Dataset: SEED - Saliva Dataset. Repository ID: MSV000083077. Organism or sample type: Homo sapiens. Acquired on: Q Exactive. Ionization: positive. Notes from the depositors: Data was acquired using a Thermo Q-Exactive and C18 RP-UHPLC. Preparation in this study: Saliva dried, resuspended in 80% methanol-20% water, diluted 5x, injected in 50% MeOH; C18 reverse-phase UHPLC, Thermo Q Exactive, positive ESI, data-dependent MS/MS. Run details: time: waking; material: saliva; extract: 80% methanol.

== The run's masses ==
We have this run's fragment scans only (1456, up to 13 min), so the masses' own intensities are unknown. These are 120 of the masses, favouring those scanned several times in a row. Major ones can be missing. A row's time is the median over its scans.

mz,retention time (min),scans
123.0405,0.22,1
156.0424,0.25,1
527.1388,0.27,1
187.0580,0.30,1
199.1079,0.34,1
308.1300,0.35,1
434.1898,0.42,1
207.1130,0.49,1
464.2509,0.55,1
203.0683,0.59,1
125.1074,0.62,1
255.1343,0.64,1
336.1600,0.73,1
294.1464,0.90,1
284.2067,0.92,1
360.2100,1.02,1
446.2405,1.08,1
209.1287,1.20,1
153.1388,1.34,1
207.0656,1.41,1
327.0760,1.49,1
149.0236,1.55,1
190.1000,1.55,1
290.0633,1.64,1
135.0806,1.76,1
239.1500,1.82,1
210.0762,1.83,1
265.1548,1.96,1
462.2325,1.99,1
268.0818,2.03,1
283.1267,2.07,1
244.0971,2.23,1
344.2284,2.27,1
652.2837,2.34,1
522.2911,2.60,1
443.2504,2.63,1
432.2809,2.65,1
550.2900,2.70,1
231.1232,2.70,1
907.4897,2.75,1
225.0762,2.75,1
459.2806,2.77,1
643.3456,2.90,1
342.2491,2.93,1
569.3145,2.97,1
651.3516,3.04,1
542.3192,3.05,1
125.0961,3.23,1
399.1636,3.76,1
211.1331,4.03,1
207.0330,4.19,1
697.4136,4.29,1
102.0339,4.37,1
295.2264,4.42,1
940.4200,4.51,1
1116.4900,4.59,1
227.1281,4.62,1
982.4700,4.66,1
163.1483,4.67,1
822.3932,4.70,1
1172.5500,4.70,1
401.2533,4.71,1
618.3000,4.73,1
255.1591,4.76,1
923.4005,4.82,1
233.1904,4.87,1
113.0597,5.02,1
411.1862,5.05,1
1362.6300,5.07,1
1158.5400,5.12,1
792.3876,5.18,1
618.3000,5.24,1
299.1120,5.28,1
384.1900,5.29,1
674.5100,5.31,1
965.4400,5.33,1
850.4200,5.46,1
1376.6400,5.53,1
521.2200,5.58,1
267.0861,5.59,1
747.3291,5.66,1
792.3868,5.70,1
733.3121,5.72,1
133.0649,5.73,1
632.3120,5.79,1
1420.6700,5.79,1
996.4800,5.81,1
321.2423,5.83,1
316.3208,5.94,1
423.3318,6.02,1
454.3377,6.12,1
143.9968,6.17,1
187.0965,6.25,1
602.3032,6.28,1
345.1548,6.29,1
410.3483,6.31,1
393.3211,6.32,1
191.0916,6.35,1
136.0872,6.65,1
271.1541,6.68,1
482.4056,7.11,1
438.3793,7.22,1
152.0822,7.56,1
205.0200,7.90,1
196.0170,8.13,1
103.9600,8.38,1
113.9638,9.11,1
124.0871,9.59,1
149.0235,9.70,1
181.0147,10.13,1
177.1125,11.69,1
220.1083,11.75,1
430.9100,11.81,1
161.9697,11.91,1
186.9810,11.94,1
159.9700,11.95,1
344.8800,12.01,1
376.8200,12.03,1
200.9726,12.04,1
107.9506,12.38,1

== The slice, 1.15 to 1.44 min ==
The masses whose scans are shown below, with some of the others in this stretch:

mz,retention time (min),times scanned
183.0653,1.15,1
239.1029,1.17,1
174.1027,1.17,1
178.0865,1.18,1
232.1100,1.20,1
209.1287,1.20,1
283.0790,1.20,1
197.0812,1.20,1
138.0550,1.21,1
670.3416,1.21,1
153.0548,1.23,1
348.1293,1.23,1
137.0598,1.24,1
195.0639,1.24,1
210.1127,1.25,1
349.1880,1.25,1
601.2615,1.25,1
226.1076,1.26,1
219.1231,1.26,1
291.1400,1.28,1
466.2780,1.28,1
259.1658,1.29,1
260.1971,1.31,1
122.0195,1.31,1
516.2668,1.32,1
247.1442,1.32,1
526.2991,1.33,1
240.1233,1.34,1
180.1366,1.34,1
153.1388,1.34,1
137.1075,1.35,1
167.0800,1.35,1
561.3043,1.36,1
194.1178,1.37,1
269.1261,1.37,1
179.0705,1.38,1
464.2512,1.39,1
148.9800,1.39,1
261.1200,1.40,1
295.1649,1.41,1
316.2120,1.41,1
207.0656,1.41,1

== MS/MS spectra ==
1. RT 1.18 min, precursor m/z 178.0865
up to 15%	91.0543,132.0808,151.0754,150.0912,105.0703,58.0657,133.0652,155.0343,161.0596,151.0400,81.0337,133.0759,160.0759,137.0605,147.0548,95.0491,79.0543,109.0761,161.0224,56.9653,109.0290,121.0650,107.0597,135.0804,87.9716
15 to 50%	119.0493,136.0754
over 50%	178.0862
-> The ion is C10H12NO2+. Confidence 1.00.
Annotated peaks:
  178.0862 C10H12NO2+ precursor
  161.0596 C10H9O2+ (loss of NH3)
  160.0759 C10H10NO+ (loss of H2O)
  151.0754 C9H11O2+ (loss of HCN)
  150.0912 C9H12NO+ (loss of CO)
  137.0605 C8H9O2+ (loss of C2H3N)
  136.0754 C8H10NO+ (loss of C2H2O)
  135.0804 C9H11O+ (loss of HNCO)
  133.0652 C9H9O+ (loss of CH3NO)
  132.0808 C9H10N+ (loss of CH2O2)
  121.0650 C8H9O+ (loss of C2H3NO)
  119.0493 C8H7O+ (loss of C2H5NO)
  109.0290 C6H5O2+ (loss of C4H7N)
  105.0703 C8H9+ (loss of C2H3NO2)
  95.0491 C6H7O+ (loss of C4H5NO)
  91.0543 C7H7+ (loss of C3H5NO2)
  81.0337 C5H5O+ (loss of C5H7NO)
  79.0543 C6H7+ (loss of C4H5NO2)
  58.0657 C3H8N+

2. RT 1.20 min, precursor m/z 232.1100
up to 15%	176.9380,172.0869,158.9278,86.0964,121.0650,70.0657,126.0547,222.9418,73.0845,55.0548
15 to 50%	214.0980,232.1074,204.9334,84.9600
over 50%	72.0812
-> Fragments with one fitting formula: 172.0869 C10H10N3+, 121.0650 C8H9O+, 86.0964 C5H12N+, 72.0812 C4H10N+, 70.0657 C4H8N+.

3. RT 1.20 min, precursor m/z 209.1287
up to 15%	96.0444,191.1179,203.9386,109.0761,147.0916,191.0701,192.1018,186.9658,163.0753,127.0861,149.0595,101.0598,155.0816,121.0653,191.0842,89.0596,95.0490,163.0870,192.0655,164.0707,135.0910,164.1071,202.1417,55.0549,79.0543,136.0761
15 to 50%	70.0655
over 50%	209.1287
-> The ion is C11H17N2O2+. Confidence 0.94.
Annotated peaks:
  209.1287 C11H17N2O2+ precursor
  192.1018 C11H14NO2+ (loss of NH3)
  191.1179 C11H15N2O+ (loss of H2O)
  164.1071 C10H14NO+ (loss of CH3NO)
  164.0707 C9H10NO2+ (loss of C2H7N)
  163.0870 C9H11N2O+ (loss of C2H6O)
  163.0753 C10H11O2+ (loss of CH6N2)
  155.0816 C7H11N2O2+ (loss of C4H6)
  149.0595 C9H9O2+ (loss of C2H8N2)
  147.0916 C9H11N2+ (loss of C2H6O2)
  136.0761 C8H10NO+ (loss of C3H7NO)
  135.0910 C8H11N2+ (loss of C3H6O2)
  127.0861 C6H11N2O+ (loss of C5H6O)
  121.0653 C8H9O+ (loss of C3H8N2O)
  109.0761 C6H9N2+
  101.0598 C5H9O2+
  96.0444 C5H6NO+
  95.0490 C6H7O+
  79.0543 C6H7+
  70.0655 C4H8N+
  55.0549 C4H7+

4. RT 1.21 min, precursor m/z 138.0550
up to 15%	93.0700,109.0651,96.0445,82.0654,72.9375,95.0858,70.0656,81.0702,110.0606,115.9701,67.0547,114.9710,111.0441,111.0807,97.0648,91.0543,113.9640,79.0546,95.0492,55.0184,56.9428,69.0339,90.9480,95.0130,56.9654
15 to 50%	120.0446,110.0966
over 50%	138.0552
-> The ion is C7H8NO2+.

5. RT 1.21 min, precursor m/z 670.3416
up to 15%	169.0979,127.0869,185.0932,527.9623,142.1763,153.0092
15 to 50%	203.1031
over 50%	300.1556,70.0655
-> Fragments with one fitting formula: 169.0979 C8H13N2O2+, 127.0869 C6H11N2O+, 70.0655 C4H8N+.

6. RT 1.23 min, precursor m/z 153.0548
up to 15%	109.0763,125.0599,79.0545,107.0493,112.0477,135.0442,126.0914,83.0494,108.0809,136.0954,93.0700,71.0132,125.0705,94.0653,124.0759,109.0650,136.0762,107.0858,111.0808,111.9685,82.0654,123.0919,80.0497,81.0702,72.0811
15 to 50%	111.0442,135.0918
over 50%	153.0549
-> The ion is C8H9O3+. Confidence 0.99.
Annotated peaks:
  153.0549 C8H9O3+ precursor
  125.0599 C7H9O2+ (loss of CO)
  111.0442 C6H7O2+ (loss of C2H2O)
  79.0545 C6H7+ (loss of C2H2O3)

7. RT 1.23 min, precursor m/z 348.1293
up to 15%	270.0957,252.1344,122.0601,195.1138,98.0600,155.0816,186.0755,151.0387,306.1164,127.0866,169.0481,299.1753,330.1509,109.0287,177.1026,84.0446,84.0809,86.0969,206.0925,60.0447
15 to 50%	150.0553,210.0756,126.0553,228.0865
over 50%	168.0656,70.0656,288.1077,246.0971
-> The ion is C14H22NO9+. Confidence 0.96.
Annotated peaks:
  288.1077 C12H18NO7+ (loss of C2H4O2)
  246.0971 C10H16NO6+
  228.0865 C10H14NO5+
  210.0756 C10H12NO4+
  186.0755 C8H12NO4+
  168.0656 C8H10NO3+
  151.0387 C8H7O3+
  150.0553 C8H8NO2+
  126.0553 C6H8NO2+
  122.0601 C7H8NO+
  109.0287 C6H5O2+
  98.0600 C5H8NO+
  86.0969 C5H12N+
  84.0809 C5H10N+
  84.0446 C4H6NO+
  70.0656 C4H8N+
  60.0447 C2H6NO+

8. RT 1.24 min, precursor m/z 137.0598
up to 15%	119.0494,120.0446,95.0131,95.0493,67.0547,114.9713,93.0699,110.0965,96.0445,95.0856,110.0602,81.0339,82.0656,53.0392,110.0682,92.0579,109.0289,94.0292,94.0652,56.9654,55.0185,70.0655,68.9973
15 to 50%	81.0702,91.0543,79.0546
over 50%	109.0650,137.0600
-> The ion is C8H9O2+. Confidence 1.00.
Annotated peaks:
  137.0600 C8H9O2+ precursor
  119.0494 C8H7O+ (loss of H2O)
  109.0650 C7H9O+ (loss of CO)
  95.0493 C6H7O+ (loss of C2H2O)
  95.0131 C5H3O2+ (loss of C3H6)
  93.0699 C7H9+ (loss of CO2)
  91.0543 C7H7+ (loss of CH2O2)
  81.0702 C6H9+ (loss of C2O2)
  81.0339 C5H5O+ (loss of C3H4O)
  79.0546 C6H7+ (loss of C2H2O2)
  67.0547 C5H7+ (loss of C3H2O2)

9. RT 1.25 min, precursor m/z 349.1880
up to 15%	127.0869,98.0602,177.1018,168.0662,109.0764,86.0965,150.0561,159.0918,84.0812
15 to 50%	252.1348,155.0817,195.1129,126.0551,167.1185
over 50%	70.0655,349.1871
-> Likely formula C17H24N4O4 ([M+H]+, ion C17H25N4O4+). Confidence 0.95.
Structure candidates, most likely first:
  O=C1NCC(=O)N2CCCC2C(=O)N2CCCC2C(=O)N2CCCC12 as [M+H]+ (in silico), p=0.14
  O=C(O)C1CCCN1C(=O)CNC(=O)C1CCCN1C(=O)C1CCCN1 as [M+H-H2O]+ (in silico), p=0.04
  other, p=0.82
Annotated peaks:
  349.1871 C17H25N4O4+ precursor
  252.1348 C12H18N3O3+ (loss of C5H7NO)
  195.1129 C10H15N2O2+
  177.1018 C10H13N2O+
  168.0662 C8H10NO3+
  167.1185 C9H15N2O+
  155.0817 C7H11N2O2+
  127.0869 C6H11N2O+
  126.0551 C6H8NO2+
  109.0764 C6H9N2+
  98.0602 C5H8NO+
  86.0965 C5H12N+
  70.0655 C4H8N+

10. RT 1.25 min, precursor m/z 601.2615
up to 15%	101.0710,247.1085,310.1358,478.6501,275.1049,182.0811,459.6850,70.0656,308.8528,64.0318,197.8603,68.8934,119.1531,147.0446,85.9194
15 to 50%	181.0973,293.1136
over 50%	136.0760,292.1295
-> Likely formula C28H36N6O9 ([M+H]+, ion C28H37N6O9+). Confidence 0.97. Likely class: Polypeptides.
Structure candidates for C28H36N6O9 [M+H]+, most likely first:
  NC(=O)CCC(NC(=O)C(N)Cc1ccc(O)cc1)C(=O)NC(CCC(N)=O)C(=O)NC(Cc1ccc(O)cc1)C(=O)O (in silico), p=0.22
  other, p=0.78
Annotated peaks:
  310.1358 C9H20N5O7+
  293.1136 C14H17N2O5+
  292.1295 C14H18N3O4+
  275.1049 C15H11N6+
  247.1085 C13H15N2O3+
  182.0811 C9H12NO3+
  181.0973 C9H13N2O2+
  147.0446 C9H7O2+
  136.0760 C8H10NO+
  101.0710 C4H9N2O+
  70.0656 C4H8N+

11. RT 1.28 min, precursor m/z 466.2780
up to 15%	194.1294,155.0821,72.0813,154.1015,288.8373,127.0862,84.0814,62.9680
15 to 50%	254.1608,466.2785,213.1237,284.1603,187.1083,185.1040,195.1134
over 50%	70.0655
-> Likely formula C21H35N7O5 ([M+H]+, ion C21H36N7O5+). Confidence 0.94. Likely class: Polypeptides.
Structure candidates for C21H35N7O5 [M+H]+, most likely first:
  N=C(N)NCCCC(NC(=O)C1CCCN1)C(=O)N1CCCC1C(=O)N1CCCC1C(=O)O (in silico), p=0.19
  N=C(N)NCCCC(N)C(=O)N1CCCC1C(=O)N1CCCC1C(=O)N1CCCC1C(=O)O (in silico), p=0.03
  other, p=0.78
Annotated peaks:
  466.2785 C21H36N7O5+ precursor
  284.1603 C13H22N3O4+
  254.1608 C11H20N5O2+
  213.1237 C10H17N2O3+
  195.1134 C10H15N2O2+
  194.1294 C10H16N3O+
  187.1083 C8H15N2O3+
  185.1040 C7H13N4O2+
  155.0821 C7H11N2O2+
  127.0862 C6H11N2O+
  84.0814 C5H10N+
  72.0813 C4H10N+
  70.0655 C4H8N+

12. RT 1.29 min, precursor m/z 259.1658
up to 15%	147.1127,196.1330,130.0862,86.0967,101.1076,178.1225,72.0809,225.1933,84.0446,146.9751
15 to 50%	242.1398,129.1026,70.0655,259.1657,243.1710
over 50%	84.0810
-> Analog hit: C4:0 N-Acyl Lysine | CCCC(=O)NCCCCC(N)C(=O)O | [M+H]+ | delta +42.0106 | +C2H2O. So [M+H]+ of C12H22N2O4. The formula is firmer than the structure.
Annotated peaks:
  259.1657 C12H23N2O4+ precursor
  242.1398 C12H20NO4+ (loss of NH3)
  196.1330 C11H18NO2+ (loss of CH5NO2)
  147.1127 C6H15N2O2+
  130.0862 C6H12NO2+
  129.1026 C6H13N2O+
  101.1076 C5H13N2+
  84.0810 C5H10N+

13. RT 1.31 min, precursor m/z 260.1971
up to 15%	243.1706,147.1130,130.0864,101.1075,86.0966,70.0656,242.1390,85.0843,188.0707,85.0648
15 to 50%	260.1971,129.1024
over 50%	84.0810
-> Level 2: H-Lys-Leu-OH | C12H25N3O3 | [M+H]+ | CC(C)CC(NC(=O)C(N)CCCCN)C(=O)O Regioisomers cannot be ruled out by MS2.
Annotated peaks:
  260.1971 C12H26N3O3+ precursor
  243.1706 C12H23N2O3+ (loss of NH3)
  147.1130 C6H15N2O2+
  130.0864 C6H12NO2+
  129.1024 C6H13N2O+
  101.1075 C5H13N2+
  86.0966 C5H12N+
  85.0648 C5H9O+
  84.0810 C5H10N+

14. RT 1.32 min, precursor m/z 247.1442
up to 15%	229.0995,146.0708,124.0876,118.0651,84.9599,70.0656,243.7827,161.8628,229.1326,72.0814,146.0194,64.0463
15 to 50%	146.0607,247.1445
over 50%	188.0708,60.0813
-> The ion is C14H19N2O2+. Confidence 1.00.
Annotated peaks:
  247.1445 C14H19N2O2+ precursor
  188.0708 C11H10NO2+ (loss of C3H9N)
  146.0607 C9H8NO+
  118.0651 C8H8N+
  72.0814 C4H10N+
  70.0656 C4H8N+
  60.0813 C3H10N+

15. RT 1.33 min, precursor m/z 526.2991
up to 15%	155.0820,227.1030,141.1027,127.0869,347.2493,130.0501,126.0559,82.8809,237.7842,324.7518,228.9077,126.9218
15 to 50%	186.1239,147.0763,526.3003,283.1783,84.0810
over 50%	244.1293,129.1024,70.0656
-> Likely formula C23H39N7O7 ([M+H]+, ion C23H40N7O7+). Confidence 1.00. Likely class: Polypeptides.
Structure candidates for C23H39N7O7 [M+H]+, most likely first:
  NCCCCC(NC(=O)CNC(=O)C1CCCN1)C(=O)N1CCCC1C(=O)NC(CCC(N)=O)C(=O)O (in silico), p=0.17
  NCCCCC(NC(=O)C1CCCN1C(=O)CN)C(=O)N1CCCC1C(=O)NC(CCC(N)=O)C(=O)O (in silico), p=0.03
  other, p=0.80
Annotated peaks:
  526.3003 C23H40N7O7+ precursor
  283.1783 C15H25NO4+•
  244.1293 C10H18N3O4+
  227.1030 C10H15N2O4+
  186.1239 C8H16N3O2+
  155.0820 C7H11N2O2+
  147.0763 C5H11N2O3+
  141.1027 C7H13N2O+
  129.1024 C6H13N2O+
  84.0810 C5H10N+
  70.0656 C4H8N+

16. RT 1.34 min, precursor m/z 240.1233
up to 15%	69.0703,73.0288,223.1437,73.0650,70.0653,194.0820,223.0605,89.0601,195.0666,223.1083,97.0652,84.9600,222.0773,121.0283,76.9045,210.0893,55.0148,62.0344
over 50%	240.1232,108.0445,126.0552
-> The ion is C12H18NO4+. Confidence 1.00.
Annotated peaks:
  240.1232 C12H18NO4+ precursor
  194.0820 C10H12NO3+ (loss of C2H6O)
  126.0552 C6H8NO2+
  108.0445 C6H6NO+
  89.0601 C4H9O2+
  73.0650 C4H9O+
  73.0288 C3H5O2+
  70.0653 C4H8N+
  69.0703 C5H9+

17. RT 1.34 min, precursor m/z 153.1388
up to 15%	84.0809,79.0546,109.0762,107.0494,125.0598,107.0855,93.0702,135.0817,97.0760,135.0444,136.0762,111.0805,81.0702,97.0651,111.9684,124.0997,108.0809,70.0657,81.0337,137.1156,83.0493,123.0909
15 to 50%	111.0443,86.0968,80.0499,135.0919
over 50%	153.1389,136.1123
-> The ion is C9H17N2+. Confidence 1.00.
Annotated peaks:
  153.1389 C9H17N2+ precursor
  136.1123 C9H14N+ (loss of NH3)
  109.0762 C6H9N2+ (loss of C3H8)
  107.0855 C8H11+ (loss of CH6N2)
  97.0760 C5H9N2+ (loss of C4H8)
  93.0702 C7H9+ (loss of C2H8N2)
  86.0968 C5H12N+ (loss of C4H5N)
  84.0809 C5H10N+ (loss of C4H7N)
  81.0702 C6H9+ (loss of C3H8N2)
  80.0499 C5H6N+ (loss of C4H11N)
  79.0546 C6H7+ (loss of C3H10N2)

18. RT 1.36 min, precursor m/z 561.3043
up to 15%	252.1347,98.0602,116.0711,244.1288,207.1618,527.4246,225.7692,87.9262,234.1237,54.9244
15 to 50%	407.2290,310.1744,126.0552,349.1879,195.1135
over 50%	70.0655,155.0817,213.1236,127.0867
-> Likely formula C27H40N6O7 ([M+H]+, ion C27H41N6O7+). Confidence 0.99.
Annotated peaks:
  407.2290 C20H31N4O5+
  349.1879 C17H25N4O4+
  252.1347 C12H18N3O3+
  244.1288 C10H18N3O4+
  234.1237 C12H16N3O2+
  213.1236 C10H17N2O3+
  195.1135 C10H15N2O2+
  155.0817 C7H11N2O2+
  127.0867 C6H11N2O+
  126.0552 C6H8NO2+
  116.0711 C5H10NO2+
  98.0602 C5H8NO+
  70.0655 C4H8N+

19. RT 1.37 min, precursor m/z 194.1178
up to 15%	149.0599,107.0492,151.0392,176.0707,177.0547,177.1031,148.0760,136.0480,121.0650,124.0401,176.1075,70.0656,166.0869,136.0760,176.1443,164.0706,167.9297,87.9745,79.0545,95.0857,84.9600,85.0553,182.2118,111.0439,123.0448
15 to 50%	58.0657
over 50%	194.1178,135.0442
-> The ion is C11H16NO2+. Confidence 1.00.
Annotated peaks:
  194.1178 C11H16NO2+ precursor
  149.0599 C9H9O2+ (loss of C2H7N)
  135.0442 C8H7O2+ (loss of C3H9N)
  107.0492 C7H7O+ (loss of C4H9NO)
  58.0657 C3H8N+

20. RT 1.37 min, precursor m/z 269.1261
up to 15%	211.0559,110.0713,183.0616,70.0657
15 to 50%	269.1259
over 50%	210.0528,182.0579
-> [M+Na]+ of C14H18N2O2; best candidate, uncertain: Hypaphorine, C[N+](C)(C)C(Cc1c[nH]c2ccccc12)C(=O)O. A better scan would help confirm this. Confidence 0.56.
Structure candidates, most likely first:
  Hypaphorine, C[N+](C)(C)C(Cc1c[nH]c2ccccc12)C(=O)O as [M+Na]+, p=0.56
  3-(1H-indol-3-yl)-2-(propylamino)propanoic acid, CCCNC(Cc1c[nH]c2ccccc12)C(=O)O as [M+Na]+, p=0.19
  3-(1H-indol-3-yl)-2-(propan-2-ylamino)propanoic acid, CC(C)NC(Cc1c[nH]c2ccccc12)C(=O)O as [M+Na]+, p=0.03
  other, p=0.22
Annotated peaks:
  269.1259 C14H18N2NaO2+ precursor
  210.0528 C11H9NNaO2+ (loss of C3H9N)
  182.0579 C10H9NNaO+ (loss of C4H9NO)

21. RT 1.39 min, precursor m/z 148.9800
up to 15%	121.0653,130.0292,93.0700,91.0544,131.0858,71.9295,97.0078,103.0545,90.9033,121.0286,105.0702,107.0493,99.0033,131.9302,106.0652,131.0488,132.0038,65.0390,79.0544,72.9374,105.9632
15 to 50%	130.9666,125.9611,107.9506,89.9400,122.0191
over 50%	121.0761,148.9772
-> No annotation.

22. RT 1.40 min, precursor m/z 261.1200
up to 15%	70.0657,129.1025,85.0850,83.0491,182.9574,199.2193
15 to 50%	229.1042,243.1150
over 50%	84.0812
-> Fragments with one fitting formula: 129.1025 C6H13N2O+, 84.0812 C5H10N+, 83.0491 C5H7O+, 70.0657 C4H8N+.

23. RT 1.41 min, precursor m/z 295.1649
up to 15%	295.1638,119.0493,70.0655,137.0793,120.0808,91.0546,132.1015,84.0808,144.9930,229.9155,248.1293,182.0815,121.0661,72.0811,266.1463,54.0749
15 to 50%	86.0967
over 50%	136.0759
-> Putatively H-Tyr-Leu-OH (C15H22N2O4, [M+H]+): CC(C)CC(NC(=O)C(N)Cc1ccc(O)cc1)C(=O)O The isomer H-Tyr-Ile-OH (CCC(C)C(NC(=O)C(N)Cc1ccc(O)cc1)C(=O)O) fits about as well.
Annotated peaks:
  295.1638 C15H23N2O4+ precursor
  136.0759 C8H10NO+
  132.1015 C6H14NO2+
  120.0808 C8H10N+
  119.0493 C8H7O+
  91.0546 C7H7+
  86.0967 C5H12N+
  84.0808 C5H10N+
  72.0811 C4H10N+
  70.0655 C4H8N+

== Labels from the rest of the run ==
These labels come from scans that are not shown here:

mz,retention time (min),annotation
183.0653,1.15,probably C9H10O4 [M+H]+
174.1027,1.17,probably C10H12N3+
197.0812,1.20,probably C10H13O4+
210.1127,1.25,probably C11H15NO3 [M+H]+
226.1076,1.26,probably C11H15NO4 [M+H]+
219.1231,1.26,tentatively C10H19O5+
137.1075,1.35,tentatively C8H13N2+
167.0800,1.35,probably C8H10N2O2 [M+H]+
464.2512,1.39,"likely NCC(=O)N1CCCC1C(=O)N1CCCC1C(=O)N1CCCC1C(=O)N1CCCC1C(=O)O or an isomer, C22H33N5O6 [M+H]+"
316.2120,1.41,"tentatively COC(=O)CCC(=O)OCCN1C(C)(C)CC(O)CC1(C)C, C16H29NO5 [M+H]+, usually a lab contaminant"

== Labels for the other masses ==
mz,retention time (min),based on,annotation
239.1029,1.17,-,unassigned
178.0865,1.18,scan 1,C10H12NO2+
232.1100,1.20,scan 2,unassigned
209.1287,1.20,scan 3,C11H17N2O2+
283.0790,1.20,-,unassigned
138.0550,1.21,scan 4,probably C7H8NO2+
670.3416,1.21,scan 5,unassigned
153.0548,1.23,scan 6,C8H9O3+
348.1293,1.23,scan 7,C14H22NO9+
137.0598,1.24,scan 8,C8H9O2+
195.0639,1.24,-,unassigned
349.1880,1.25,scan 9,probably C17H24N4O4 [M+H]+
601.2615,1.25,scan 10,probably C28H36N6O9 [M+H]+
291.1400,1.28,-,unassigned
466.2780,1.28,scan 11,probably C21H35N7O5 [M+H]+
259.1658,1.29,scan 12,probably C12H22N2O4 [M+H]+
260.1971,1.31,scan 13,"putatively H-Lys-Leu-OH or an isomer, C12H25N3O3 [M+H]+"
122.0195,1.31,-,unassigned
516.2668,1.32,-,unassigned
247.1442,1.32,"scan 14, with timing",probably [M+H]+ of the molecule that gives 269.1261 (tentatively Hypaphorine)
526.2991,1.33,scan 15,probably C23H39N7O7 [M+H]+
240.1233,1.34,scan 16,C12H18NO4+
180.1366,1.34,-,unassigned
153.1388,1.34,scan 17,C9H17N2+
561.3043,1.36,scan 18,probably C27H40N6O7 [M+H]+
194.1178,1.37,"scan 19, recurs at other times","C11H16NO2+ (perhaps background, or a peak's tail)"
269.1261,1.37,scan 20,"tentatively Hypaphorine, C14H18N2O2 [M+Na]+"
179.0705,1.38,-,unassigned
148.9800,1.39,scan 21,unassigned
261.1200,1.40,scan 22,unassigned
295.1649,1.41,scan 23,"putatively H-Tyr-Leu-OH or an isomer, C15H22N2O4 [M+H]+"
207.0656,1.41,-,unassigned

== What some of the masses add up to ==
- At 1.37 min, 2 masses probably come from one molecule, tentatively Hypaphorine (C14H18N2O2): 269.1261 [M+Na]+ and 247.1442 [M+H]+.